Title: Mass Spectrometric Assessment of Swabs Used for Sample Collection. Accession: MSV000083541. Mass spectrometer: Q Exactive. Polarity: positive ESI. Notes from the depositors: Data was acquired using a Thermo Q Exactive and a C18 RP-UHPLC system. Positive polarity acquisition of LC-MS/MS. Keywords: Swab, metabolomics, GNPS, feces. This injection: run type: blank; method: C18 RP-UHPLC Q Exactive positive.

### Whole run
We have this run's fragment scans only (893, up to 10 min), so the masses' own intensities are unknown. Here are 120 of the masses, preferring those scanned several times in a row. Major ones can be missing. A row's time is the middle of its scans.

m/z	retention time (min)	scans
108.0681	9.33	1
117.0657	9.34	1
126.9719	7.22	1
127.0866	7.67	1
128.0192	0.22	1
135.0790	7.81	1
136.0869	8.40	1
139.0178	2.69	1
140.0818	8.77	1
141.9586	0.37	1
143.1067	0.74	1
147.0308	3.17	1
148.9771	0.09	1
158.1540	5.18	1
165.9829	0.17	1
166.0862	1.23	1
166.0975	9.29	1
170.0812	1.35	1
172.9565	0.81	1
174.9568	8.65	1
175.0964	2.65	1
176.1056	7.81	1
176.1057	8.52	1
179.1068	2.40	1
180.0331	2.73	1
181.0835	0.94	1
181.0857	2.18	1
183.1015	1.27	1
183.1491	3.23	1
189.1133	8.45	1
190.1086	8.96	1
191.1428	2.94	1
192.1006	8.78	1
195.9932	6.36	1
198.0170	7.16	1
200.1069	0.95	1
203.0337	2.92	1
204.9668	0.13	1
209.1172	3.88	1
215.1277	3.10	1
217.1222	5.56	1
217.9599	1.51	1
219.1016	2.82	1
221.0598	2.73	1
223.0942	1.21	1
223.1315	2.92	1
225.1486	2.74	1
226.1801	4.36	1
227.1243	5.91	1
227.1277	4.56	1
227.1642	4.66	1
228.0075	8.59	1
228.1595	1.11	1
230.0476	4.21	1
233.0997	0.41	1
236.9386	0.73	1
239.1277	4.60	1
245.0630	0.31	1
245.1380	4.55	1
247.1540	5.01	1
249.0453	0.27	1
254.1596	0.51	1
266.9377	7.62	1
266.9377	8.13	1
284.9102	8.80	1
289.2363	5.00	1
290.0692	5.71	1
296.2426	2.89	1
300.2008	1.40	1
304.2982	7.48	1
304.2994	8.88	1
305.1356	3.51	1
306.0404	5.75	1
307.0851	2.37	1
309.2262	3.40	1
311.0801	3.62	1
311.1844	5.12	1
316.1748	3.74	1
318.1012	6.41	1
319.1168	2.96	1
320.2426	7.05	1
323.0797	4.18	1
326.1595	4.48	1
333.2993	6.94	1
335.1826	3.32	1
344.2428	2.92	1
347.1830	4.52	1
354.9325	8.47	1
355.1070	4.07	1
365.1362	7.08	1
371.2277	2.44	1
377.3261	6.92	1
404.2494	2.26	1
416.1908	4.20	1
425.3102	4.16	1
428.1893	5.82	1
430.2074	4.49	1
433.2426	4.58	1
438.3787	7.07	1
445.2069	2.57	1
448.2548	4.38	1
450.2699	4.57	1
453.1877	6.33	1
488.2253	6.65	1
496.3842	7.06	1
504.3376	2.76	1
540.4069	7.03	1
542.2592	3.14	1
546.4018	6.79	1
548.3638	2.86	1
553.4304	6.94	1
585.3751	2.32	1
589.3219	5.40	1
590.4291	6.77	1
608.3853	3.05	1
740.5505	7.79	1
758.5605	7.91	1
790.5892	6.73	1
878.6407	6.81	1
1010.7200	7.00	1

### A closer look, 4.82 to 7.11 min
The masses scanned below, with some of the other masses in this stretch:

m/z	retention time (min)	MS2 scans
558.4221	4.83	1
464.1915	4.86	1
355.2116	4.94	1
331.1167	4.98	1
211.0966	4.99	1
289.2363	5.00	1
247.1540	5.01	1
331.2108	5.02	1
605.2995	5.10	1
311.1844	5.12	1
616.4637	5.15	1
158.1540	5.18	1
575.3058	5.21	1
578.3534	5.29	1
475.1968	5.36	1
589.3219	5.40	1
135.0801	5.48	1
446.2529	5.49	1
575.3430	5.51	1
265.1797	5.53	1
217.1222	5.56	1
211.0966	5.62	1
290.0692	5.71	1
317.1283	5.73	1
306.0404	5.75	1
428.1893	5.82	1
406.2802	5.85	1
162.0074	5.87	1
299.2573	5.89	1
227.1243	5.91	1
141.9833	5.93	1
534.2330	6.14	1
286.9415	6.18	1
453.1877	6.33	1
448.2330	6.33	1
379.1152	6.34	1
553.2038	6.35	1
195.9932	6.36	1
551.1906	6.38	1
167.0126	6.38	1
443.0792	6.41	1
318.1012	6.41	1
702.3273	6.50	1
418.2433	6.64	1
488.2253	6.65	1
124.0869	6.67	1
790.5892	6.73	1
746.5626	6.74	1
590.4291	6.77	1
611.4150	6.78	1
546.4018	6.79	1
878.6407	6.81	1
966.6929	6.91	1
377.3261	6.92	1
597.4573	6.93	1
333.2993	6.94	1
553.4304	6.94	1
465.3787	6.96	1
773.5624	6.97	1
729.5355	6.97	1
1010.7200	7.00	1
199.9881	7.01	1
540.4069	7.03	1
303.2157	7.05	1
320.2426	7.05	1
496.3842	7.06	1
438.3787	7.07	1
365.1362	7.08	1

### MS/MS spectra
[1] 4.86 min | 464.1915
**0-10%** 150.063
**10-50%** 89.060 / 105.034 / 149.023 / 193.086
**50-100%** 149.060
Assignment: C23H30NO9+; most likely C23H26O9 as [M+NH4]+. No structure assigned.
Chance of each structure for C23H26O9 [M+NH4]+: O=C(OCCOCCOC(=O)c1ccccc1C(=O)OCCOCCO)c1ccccc1 (in silico) (23%); not listed (77%)
Peaks: 89.060 = C4H9O2+; 105.034 = C7H5O+; 149.023 = C8H5O3+; 149.060 = C9H9O2+; 193.086 = C11H13O3+

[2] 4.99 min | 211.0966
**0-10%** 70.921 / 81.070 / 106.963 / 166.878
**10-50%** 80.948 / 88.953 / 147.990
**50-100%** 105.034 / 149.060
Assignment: Likely 2-(2-Hydroxyethoxy)ethyl benzoate, O=C(OCCOCCO)c1ccccc1 (C11H14O4, [M+H]+). This scan alone may not settle the call.
Chance of each structure for C11H14O4 [M+H]+: 2-(2-Hydroxyethoxy)ethyl benzoate, O=C(OCCOCCO)c1ccccc1 (71%); not listed (29%)
Peaks: 81.070 = C6H9+; 105.034 = C7H5O+ benzoyl; 149.060 = C9H9O2+ (C2H6O2 lost)

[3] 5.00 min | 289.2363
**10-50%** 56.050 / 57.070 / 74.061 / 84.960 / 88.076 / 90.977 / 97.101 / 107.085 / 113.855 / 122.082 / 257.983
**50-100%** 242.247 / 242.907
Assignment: Small ions: 97.101 C7H13+, 88.076 C4H10NO+, 74.061 C3H8NO+, 57.070 C4H9+.

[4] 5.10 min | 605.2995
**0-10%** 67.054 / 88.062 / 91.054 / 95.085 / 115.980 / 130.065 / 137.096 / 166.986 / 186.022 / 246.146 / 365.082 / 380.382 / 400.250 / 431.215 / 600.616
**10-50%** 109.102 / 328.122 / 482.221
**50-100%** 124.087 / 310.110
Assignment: Ion formula probably C28H46NO13+. What was isolated is the M+1 isotope of that ion.

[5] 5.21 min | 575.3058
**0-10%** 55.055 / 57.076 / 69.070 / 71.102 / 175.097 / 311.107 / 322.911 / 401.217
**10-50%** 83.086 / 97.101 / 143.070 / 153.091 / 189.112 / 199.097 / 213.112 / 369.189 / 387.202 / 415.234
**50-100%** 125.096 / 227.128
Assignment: Ion formula probably C28H47O12+.
Peaks: 55.055 = C4H7+; 69.070 = C5H9+; 83.086 = C6H11+; 97.101 = C7H13+; 125.096 = C8H13O+; 143.070 = C7H11O3+; 153.091 = C9H13O2+; 175.097 = C8H15O4+; 189.112 = C9H17O4+; 199.097 = C10H15O4+; 213.112 = C11H17O4+; 227.128 = C12H19O4+; 311.107 = C22H15O2+; 387.202 = C19H31O8+; 401.217 = C20H33O8+; 415.234 = C21H35O8+

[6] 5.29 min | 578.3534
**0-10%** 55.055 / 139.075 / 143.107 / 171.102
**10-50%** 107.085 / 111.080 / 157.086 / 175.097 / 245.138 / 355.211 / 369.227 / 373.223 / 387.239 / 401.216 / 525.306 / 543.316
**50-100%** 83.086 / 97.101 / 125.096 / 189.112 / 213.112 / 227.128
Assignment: Ion formula probably C28H52NO11+.
Peaks: 55.055 = C4H7+; 83.086 = C6H11+; 97.101 = C7H13+; 107.085 = C8H11+; 111.080 = C7H11O+; 125.096 = C8H13O+; 139.075 = C8H11O2+; 143.107 = C8H15O2+; 157.086 = C8H13O3+; 171.102 = C9H15O3+; 175.097 = C8H15O4+; 189.112 = C9H17O4+; 213.112 = C11H17O4+; 227.128 = C12H19O4+; 245.138 = C12H21O5+; 355.211 = C19H31O6+; 369.227 = C20H33O6+; 373.223 = C19H33O7+; 387.239 = C20H35O7+; 401.216 = C20H33O8+; 525.306 = C28H45O9+ (2 H2O + NH3 lost); 543.316 = C28H47O10+ (H2O + NH3 lost)

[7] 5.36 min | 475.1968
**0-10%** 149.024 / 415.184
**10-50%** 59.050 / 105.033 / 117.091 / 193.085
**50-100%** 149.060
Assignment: C25H31O9+; most likely C25H30O9 as [M+H]+. No structure assigned. This scan alone may not settle the call.
Peaks: 59.050 = C3H7O+; 105.033 = C7H5O+; 117.091 = C6H13O2+; 149.060 = C9H9O2+; 193.085 = C11H13O3+

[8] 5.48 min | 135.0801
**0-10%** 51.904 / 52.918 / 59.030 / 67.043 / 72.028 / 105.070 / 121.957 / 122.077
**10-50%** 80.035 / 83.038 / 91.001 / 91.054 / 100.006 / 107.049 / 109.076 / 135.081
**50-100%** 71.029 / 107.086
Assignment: Composition C9H11O+; not identified further. Possibly formed in the source. Some main peaks are unassigned, so the spectrum may be mixed.

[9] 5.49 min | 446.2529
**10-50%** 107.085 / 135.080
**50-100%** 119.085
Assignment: C25H36NO6+; most likely C25H32O6 as [M+NH4]+. No structure assigned.
Chance of each structure for C25H32O6 [M+NH4]+: Cc1ccc(C2OC(C(O)CO)C3OC(c4ccc(C)c(C)c4)OC(C)C3O2)cc1C (13%); Cc1ccc(C2OC3COC(c4ccc(C(C)C)cc4)OC3C(C(O)CO)O2)cc1C (9%); Cc1ccc(C2OCC3OC(c4ccc(C(C)C)cc4)OC(C(O)CO)C3O2)cc1C (5%); not listed (73%)
Peaks: 107.085 = C8H11+; 119.085 = C9H11+; 135.080 = C9H11O+

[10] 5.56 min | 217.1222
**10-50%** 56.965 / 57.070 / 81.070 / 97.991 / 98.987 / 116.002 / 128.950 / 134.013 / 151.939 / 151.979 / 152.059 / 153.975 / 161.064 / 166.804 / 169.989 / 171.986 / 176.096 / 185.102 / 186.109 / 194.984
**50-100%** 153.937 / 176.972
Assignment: Ion formula probably C14H17O2+. The call may need more than this one scan.

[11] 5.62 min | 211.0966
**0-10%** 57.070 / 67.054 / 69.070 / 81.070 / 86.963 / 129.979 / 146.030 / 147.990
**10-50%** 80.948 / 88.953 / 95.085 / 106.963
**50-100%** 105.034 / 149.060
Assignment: Likely 2-(2-Hydroxyethoxy)ethyl benzoate, O=C(OCCOCCO)c1ccccc1 (C11H14O4, [M+H]+).
Chance of each structure for C11H14O4 [M+H]+: 2-(2-Hydroxyethoxy)ethyl benzoate, O=C(OCCOCCO)c1ccccc1 (70%); not listed (30%)
Peaks: 57.070 = C4H9+; 67.054 = C5H7+; 69.070 = C5H9+; 81.070 = C6H9+; 95.085 = C7H11+; 105.034 = C7H5O+ benzoyl; 149.060 = C9H9O2+ (C2H6O2 lost)

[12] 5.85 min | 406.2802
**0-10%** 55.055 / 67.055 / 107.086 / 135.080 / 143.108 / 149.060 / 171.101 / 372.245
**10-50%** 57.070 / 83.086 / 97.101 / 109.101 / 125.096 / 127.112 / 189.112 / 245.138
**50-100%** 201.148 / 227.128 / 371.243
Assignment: Ion formula probably C20H40NO7+.
Peaks: 55.055 = C4H7+; 57.070 = C4H9+; 67.055 = C5H7+; 83.086 = C6H11+; 97.101 = C7H13+; 107.086 = C8H11+; 109.101 = C8H13+; 125.096 = C8H13O+; 127.112 = C8H15O+; 135.080 = C9H11O+; 149.060 = C9H9O2+; 171.101 = C9H15O3+; 189.112 = C9H17O4+; 201.148 = C11H21O3+; 245.138 = C12H21O5+; 371.243 = C20H35O6+ (H2O + NH3 lost)

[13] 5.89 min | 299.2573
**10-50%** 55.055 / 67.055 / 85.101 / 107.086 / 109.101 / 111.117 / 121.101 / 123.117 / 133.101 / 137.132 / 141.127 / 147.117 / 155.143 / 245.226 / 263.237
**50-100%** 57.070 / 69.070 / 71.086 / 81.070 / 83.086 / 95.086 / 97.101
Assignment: C18H35O3+; most likely C18H34O3 as [M+H]+. No structure assigned.
Peaks: 55.055 = C4H7+; 57.070 = C4H9+; 67.055 = C5H7+; 69.070 = C5H9+; 71.086 = C5H11+; 81.070 = C6H9+; 83.086 = C6H11+; 85.101 = C6H13+; 95.086 = C7H11+; 97.101 = C7H13+; 107.086 = C8H11+; 109.101 = C8H13+; 111.117 = C8H15+; 121.101 = C9H13+; 123.117 = C9H15+; 133.101 = C10H13+; 137.132 = C10H17+; 141.127 = C9H17O+; 147.117 = C11H15+; 155.143 = C10H19O+; 245.226 = C18H29+ (3 H2O lost); 263.237 = C18H31O+ (2 H2O lost)

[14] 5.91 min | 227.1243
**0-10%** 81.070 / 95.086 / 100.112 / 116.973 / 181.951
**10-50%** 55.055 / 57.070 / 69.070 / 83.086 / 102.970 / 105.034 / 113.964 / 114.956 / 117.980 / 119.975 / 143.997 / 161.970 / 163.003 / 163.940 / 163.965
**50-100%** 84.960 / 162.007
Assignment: Small ions: 83.086 C6H11+, 69.070 C5H9+, 57.070 C4H9+.

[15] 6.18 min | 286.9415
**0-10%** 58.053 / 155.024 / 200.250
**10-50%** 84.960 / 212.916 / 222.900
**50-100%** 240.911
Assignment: Likely inorganic or metal-containing ion.

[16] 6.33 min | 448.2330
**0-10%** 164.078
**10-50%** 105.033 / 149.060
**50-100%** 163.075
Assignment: C24H34NO7+; most likely C24H30O7 as [M+NH4]+. No structure assigned.
Peaks: 105.033 = C7H5O+; 149.060 = C9H9O2+; 163.075 = C10H11O2+

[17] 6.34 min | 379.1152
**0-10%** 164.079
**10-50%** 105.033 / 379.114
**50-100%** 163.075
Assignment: C20H20NaO6+; most likely C20H20O6 as [M+Na]+. No structure assigned. Likely class: Benzene and substituted derivatives.
Chance of each structure for C20H20O6 [M+Na]+: CC(COC(=O)C(C)OC(=O)c1ccccc1)OC(=O)c1ccccc1 (in silico) (6%); CC(COC(=O)c1ccccc1)OC(=O)C(C)OC(=O)c1ccccc1 (in silico) (4%); not listed (90%)
Peaks: 105.033 = C7H5O+; 163.075 = C10H11O2+; 379.114 = C20H20NaO6+ precursor

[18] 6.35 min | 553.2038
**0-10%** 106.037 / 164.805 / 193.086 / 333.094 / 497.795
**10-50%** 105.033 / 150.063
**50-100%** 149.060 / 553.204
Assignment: C28H34NaO10+; most likely C28H34O10 as [M+Na]+. No structure assigned. Another ion of the same compound would help confirm this.
Peaks: 105.033 = C7H5O+; 149.060 = C9H9O2+; 193.086 = C11H13O3+; 333.094 = C15H18NaO7+; 553.204 = C28H34NaO10+ precursor

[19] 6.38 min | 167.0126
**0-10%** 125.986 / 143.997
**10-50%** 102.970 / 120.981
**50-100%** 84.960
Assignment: Likely inorganic or metal-containing ion.

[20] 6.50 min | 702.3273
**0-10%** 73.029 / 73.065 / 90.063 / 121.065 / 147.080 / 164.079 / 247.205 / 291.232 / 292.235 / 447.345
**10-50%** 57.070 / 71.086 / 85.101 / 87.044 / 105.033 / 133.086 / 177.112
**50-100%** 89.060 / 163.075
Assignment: Ion formula probably C40H48NO10+. Another ion of the same compound would help confirm this.
Peaks: 57.070 = C4H9+; 71.086 = C5H11+; 73.065 = C4H9O+; 85.101 = C6H13+; 87.044 = C4H7O2+; 105.033 = C7H5O+; 121.065 = C8H9O+; 147.080 = C10H11O+; 163.075 = C10H11O2+; 247.205 = C17H27O+

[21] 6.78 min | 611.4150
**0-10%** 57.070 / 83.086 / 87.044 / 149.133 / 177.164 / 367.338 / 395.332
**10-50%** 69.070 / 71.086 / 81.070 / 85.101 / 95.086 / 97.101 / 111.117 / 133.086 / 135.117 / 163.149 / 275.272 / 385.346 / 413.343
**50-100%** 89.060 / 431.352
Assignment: C34H59O9+; most likely C34H58O9 as [M+H]+. No structure assigned.
Peaks: 57.070 = C4H9+; 69.070 = C5H9+; 71.086 = C5H11+; 81.070 = C6H9+; 83.086 = C6H11+; 85.101 = C6H13+; 87.044 = C4H7O2+; 95.086 = C7H11+; 97.101 = C7H13+; 111.117 = C8H15+; 135.117 = C10H15+; 149.133 = C11H17+; 163.149 = C12H19+; 177.164 = C13H21+; 385.346 = C27H45O+; 413.343 = C28H45O2+; 431.352 = C28H47O3+

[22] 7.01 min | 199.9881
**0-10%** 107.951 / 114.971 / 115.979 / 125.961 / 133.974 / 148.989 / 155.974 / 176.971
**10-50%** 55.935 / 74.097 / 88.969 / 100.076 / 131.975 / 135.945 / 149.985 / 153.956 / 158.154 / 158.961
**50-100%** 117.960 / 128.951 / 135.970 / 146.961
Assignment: Likely inorganic or metal-containing ion.

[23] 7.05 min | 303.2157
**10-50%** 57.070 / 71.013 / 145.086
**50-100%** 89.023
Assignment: Tentatively dibutyl 2-butoxybutanedioate, CCCCOC(=O)CC(OCCCC)C(=O)OCCCC (C16H30O5, [M+H]+).
Chance of each structure for C16H30O5 [M+H]+: dibutyl 2-butoxybutanedioate, CCCCOC(=O)CC(OCCCC)C(=O)OCCCC (60%); bis(2-methylpropyl) 2-(2-methylpropoxy)butanedioate, CC(C)COC(=O)CC(OCC(C)C)C(=O)OCC(C)C (9%); not listed (31%)
Peaks: 57.070 = C4H9+; 71.013 = C3H3O2+; 89.023 = C3H5O3+; 145.086 = C7H13O3+

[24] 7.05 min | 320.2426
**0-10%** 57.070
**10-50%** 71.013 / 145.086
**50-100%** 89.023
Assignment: Appears at about the same time as scan 23, and together they fit one molecule, C16H30O5, as [M+H]+ there and [M+NH4]+ here. Tentatively dibutyl 2-butoxybutanedioate, CCCCOC(=O)CC(OCCCC)C(=O)OCCCC (C16H30O5, [M+NH4]+).
Chance of each structure for C16H30O5 [M+NH4]+: dibutyl 2-butoxybutanedioate, CCCCOC(=O)CC(OCCCC)C(=O)OCCCC (55%); bis(2-methylpropyl) 2-(2-methylpropoxy)butanedioate, CC(C)COC(=O)CC(OCC(C)C)C(=O)OCC(C)C (15%); bis(2-methylpropyl) 2-butoxybutanedioate, CCCCOC(CC(=O)OCC(C)C)C(=O)OCC(C)C (4%); not listed (26%)
Peaks: 57.070 = C4H9+; 71.013 = C3H3O2+; 89.023 = C3H5O3+; 145.086 = C7H13O3+

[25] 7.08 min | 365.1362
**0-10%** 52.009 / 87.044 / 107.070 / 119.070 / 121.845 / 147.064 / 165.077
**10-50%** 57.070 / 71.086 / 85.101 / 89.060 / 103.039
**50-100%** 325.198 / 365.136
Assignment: Small ions: 119.070 C5H11O3+, 107.070 C4H11O3+, 103.039 C4H7O3+, 89.060 C4H9O2+, 87.044 C4H7O2+, 85.101 C6H13+, 71.086 C5H11+, 57.070 C4H9+.

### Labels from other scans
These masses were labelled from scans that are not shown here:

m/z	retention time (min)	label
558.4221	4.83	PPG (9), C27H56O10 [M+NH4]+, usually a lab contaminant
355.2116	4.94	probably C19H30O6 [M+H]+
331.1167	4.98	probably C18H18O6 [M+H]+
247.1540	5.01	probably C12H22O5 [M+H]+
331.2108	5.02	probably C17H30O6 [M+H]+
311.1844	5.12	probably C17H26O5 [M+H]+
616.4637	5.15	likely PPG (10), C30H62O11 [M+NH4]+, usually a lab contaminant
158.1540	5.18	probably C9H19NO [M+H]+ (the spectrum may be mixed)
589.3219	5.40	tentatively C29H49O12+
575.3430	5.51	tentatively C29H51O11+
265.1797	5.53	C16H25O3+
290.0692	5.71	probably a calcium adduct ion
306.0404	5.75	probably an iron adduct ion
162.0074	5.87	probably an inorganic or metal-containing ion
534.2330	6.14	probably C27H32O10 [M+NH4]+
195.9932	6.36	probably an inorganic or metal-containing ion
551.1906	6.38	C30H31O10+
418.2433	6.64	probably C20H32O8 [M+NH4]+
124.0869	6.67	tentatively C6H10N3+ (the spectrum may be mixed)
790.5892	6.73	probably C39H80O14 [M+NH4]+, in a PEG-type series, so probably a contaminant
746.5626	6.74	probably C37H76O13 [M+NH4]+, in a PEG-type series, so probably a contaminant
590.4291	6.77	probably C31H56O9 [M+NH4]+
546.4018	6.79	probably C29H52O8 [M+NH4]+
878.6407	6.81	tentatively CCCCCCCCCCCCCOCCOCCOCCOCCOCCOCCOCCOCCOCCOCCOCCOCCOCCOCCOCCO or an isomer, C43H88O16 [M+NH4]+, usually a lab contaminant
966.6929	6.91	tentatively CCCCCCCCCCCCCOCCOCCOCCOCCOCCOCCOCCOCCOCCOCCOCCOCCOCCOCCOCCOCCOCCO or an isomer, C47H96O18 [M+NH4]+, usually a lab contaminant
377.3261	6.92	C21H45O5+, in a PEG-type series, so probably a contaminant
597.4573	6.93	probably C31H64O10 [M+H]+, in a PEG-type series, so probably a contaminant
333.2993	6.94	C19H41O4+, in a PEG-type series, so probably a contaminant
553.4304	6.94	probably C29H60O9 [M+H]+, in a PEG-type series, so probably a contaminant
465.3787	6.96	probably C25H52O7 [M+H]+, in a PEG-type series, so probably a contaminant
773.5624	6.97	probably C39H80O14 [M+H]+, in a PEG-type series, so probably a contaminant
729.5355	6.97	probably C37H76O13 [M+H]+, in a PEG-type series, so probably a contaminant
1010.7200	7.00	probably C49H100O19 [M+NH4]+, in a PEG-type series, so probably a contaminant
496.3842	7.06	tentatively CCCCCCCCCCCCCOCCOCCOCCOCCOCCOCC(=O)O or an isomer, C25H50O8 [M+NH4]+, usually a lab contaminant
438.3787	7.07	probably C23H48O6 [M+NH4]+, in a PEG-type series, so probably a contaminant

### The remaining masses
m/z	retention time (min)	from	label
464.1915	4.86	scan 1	probably C23H26O9 [M+NH4]+
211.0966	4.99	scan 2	likely 2-(2-Hydroxyethoxy)ethyl benzoate, C11H14O4 [M+H]+, usually a lab contaminant
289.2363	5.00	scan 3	not assigned
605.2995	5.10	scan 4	perhaps an isotope peak of C28H46NO13+
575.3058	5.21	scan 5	tentatively C28H47O12+
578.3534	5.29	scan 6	tentatively C28H52NO11+
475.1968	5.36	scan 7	probably C25H30O9 [M+H]+
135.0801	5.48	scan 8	probably C9H11O+ (the spectrum may be mixed)
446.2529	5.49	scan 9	probably C25H32O6 [M+NH4]+
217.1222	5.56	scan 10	tentatively C14H17O2+
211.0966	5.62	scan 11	likely 2-(2-Hydroxyethoxy)ethyl benzoate, C11H14O4 [M+H]+, usually a lab contaminant
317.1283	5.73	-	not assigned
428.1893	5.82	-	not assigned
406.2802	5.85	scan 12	tentatively C20H40NO7+
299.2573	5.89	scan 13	probably C18H34O3 [M+H]+
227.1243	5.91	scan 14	not assigned
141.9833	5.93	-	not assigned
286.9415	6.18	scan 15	probably an inorganic or metal-containing ion
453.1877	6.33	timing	probably [M+Na]+ of the molecule that gives 448.2330 (C24H30O7)
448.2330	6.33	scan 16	probably C24H30O7 [M+NH4]+
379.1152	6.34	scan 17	probably C20H20O6 [M+Na]+
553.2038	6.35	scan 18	probably C28H34O10 [M+Na]+
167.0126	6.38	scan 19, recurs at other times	probably an inorganic or metal-containing ion (perhaps background, or a peak's tail)
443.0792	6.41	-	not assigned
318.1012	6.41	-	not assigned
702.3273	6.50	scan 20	tentatively C40H48NO10+
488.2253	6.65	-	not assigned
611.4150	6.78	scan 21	probably C34H58O9 [M+H]+
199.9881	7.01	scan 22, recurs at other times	probably an inorganic or metal-containing ion (perhaps background, or a peak's tail)
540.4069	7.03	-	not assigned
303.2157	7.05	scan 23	tentatively dibutyl 2-butoxybutanedioate, C16H30O5 [M+H]+, usually a lab contaminant
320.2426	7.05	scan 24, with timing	probably [M+NH4]+ of the molecule that gives 303.2157 (tentatively dibutyl 2-butoxybutanedioate), usually a lab contaminant
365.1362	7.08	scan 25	not assigned

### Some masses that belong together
- At 6.33 min, 2 masses probably come from one molecule, C24H30O7: 448.2330 [M+NH4]+ and 453.1877 [M+Na]+.
- At 7.05 min, 2 masses probably come from one molecule, tentatively dibutyl 2-butoxybutanedioate (C16H30O5), usually a lab contaminant: 303.2157 [M+H]+ and 320.2426 [M+NH4]+.